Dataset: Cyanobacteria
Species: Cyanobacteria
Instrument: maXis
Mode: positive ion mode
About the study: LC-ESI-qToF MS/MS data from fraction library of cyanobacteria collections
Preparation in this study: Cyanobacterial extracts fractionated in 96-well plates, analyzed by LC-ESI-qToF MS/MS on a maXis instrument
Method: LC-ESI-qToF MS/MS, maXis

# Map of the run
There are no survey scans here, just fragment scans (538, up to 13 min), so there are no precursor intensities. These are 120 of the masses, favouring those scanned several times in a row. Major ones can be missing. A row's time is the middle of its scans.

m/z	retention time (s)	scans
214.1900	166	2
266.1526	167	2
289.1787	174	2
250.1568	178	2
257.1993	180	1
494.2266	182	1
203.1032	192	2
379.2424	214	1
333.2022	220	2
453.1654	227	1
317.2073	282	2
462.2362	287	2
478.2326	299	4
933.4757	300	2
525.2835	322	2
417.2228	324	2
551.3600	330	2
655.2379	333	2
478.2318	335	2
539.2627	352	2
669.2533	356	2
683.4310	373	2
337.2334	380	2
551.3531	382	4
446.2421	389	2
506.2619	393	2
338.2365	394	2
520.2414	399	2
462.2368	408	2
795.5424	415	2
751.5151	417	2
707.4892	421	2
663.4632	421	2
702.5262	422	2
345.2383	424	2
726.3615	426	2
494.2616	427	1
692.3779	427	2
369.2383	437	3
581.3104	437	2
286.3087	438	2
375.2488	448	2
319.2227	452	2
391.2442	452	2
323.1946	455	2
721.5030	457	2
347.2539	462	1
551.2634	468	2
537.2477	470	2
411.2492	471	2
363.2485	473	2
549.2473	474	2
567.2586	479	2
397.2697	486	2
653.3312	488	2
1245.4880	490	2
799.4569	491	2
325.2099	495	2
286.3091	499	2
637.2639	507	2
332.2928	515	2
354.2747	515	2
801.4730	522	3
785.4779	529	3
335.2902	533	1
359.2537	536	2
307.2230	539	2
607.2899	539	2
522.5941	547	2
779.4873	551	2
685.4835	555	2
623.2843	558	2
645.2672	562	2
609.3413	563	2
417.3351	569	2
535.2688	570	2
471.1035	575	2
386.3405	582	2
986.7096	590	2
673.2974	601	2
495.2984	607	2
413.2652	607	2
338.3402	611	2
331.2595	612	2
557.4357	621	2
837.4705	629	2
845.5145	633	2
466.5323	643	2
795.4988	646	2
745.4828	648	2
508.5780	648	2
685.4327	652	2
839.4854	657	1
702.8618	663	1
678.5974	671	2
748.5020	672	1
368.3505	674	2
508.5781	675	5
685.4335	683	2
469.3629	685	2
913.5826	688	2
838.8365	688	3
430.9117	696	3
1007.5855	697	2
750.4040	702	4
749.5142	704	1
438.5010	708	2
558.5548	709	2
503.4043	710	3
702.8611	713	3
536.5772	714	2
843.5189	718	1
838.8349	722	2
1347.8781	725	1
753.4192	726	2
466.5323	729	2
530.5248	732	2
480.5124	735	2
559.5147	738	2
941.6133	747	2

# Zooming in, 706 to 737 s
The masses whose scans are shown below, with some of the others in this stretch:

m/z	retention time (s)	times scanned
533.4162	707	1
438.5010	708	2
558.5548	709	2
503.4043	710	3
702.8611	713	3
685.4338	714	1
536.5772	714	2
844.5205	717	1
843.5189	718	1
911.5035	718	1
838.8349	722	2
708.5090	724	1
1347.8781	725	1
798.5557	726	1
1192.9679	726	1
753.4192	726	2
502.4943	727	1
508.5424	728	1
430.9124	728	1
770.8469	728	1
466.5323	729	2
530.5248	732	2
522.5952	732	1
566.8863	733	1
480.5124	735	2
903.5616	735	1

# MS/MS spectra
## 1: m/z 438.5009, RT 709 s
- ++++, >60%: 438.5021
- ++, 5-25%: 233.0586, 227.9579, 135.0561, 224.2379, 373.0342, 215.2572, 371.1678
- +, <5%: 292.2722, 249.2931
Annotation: Ion formula probably C30H64N+. A better scan would help confirm this.

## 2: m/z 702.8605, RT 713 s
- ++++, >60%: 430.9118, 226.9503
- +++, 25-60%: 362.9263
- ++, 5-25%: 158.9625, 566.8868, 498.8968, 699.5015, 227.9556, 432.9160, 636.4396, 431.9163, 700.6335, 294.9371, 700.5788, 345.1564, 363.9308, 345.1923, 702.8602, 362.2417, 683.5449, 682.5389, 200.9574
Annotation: Likely salt cluster ion.

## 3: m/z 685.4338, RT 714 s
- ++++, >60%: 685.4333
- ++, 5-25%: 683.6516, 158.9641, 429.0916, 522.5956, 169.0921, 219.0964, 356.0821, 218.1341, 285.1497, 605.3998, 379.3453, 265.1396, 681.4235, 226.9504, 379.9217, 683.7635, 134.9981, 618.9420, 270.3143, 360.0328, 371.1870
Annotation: Ion formula C42H63NaO4P+; adduct and structure open. Another ion of the same compound would help confirm this.

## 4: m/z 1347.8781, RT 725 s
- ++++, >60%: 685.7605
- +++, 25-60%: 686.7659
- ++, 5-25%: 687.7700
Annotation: Ion formula probably C84H126NaO8P2+. Another ion of the same compound would help confirm this. Some main peaks are unassigned, so the spectrum may be mixed.

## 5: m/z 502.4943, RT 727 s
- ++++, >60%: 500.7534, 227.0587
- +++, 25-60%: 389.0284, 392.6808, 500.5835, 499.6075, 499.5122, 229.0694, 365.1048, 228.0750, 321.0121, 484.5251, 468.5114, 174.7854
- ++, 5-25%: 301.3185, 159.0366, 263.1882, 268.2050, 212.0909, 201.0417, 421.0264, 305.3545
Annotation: Ion formula probably C32H65NNaO+. Another ion of the same compound would help confirm this.

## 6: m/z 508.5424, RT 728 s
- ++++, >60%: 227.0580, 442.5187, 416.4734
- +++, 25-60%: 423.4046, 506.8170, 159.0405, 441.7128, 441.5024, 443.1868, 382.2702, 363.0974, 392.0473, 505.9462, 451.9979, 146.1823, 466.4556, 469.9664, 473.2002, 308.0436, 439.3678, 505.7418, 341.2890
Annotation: Ion formula probably C34H70NO+. A better scan would help confirm this.

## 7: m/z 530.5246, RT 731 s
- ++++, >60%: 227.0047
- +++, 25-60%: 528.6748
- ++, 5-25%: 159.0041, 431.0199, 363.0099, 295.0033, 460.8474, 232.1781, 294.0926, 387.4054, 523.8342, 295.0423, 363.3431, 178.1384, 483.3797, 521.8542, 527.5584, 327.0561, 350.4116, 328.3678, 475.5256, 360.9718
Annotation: Ion formula probably C34H69NNaO+. Another ion of the same compound would help confirm this.

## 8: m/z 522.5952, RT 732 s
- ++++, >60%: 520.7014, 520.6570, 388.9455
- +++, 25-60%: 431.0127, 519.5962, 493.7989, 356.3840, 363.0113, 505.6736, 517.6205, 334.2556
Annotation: Ion formula probably C36H76N+. A better scan would help confirm this.

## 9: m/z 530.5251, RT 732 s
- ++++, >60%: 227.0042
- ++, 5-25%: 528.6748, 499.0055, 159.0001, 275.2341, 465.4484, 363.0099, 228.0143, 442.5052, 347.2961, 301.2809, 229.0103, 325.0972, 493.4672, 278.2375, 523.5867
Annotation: Ion formula probably C34H69NNaO+. Another ion of the same compound would help confirm this.

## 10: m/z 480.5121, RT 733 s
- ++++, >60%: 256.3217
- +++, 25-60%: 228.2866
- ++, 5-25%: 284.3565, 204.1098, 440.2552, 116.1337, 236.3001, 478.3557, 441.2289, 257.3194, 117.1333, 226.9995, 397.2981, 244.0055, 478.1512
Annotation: Ion formula probably C32H66NO+. A better scan would help confirm this. Some main peaks are unassigned, so the spectrum may be mixed.

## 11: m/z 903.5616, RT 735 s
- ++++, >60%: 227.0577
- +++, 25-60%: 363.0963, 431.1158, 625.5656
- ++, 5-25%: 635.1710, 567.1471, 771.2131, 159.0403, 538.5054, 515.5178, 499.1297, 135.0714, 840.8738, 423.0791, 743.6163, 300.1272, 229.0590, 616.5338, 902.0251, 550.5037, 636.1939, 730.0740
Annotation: Ion C55H75N4O7+, likely [M+H]+ of C55H74N4O7; structure open. Likely class: Tetrapyrroles and derivatives. A better scan would help confirm this.
Candidates for C55H74N4O7 [M+H]+, with the chance of each:
C=Cc1c(C)c2cc3nc(c4c5nc(cc6[nH]c(cc1[nH]2)c(C)c6CC)C(C)=C5C(=O)OC4(O)C(=O)OC)C(CCC(=O)OCC=C(C)CCCC(C)CCCC(C)CCCC(C)C)C3C: 0.09
CCC1=C(C)C2=NC1=CC1=C(C)C3=C(O)C(O)(C(=O)OC)C(=C4NC(=CC5=NC(=C2)C(C(C)=O)=C5C)C(C)C4CCC(=O)OCC=C(C)CCCC(C)CCCC(C)CCCC(C)C)C3=N1: 0.03
something else: 0.88
Annotated peaks:
538.5054 = C36H64N3+
499.1297 = C26H19N4O7+
159.0403 = C5H7N2O4+

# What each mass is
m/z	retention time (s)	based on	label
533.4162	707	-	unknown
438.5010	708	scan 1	tentatively C30H64N+
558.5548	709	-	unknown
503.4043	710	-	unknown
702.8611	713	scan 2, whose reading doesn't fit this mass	unknown
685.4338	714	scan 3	probably C42H63NaO4P+
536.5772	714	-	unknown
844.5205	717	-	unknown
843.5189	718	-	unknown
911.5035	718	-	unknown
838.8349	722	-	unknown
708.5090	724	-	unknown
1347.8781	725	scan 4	tentatively C84H126NaO8P2+ (the spectrum may be mixed)
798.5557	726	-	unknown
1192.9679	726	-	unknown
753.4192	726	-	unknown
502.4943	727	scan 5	tentatively C32H65NNaO+
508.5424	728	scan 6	tentatively C34H70NO+
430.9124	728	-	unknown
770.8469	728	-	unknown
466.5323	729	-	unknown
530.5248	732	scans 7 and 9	tentatively C34H69NNaO+
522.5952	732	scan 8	tentatively C36H76N+
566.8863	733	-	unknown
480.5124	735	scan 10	tentatively C32H66NO+ (the spectrum may be mixed)
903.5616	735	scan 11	probably C55H74N4O7 [M+H]+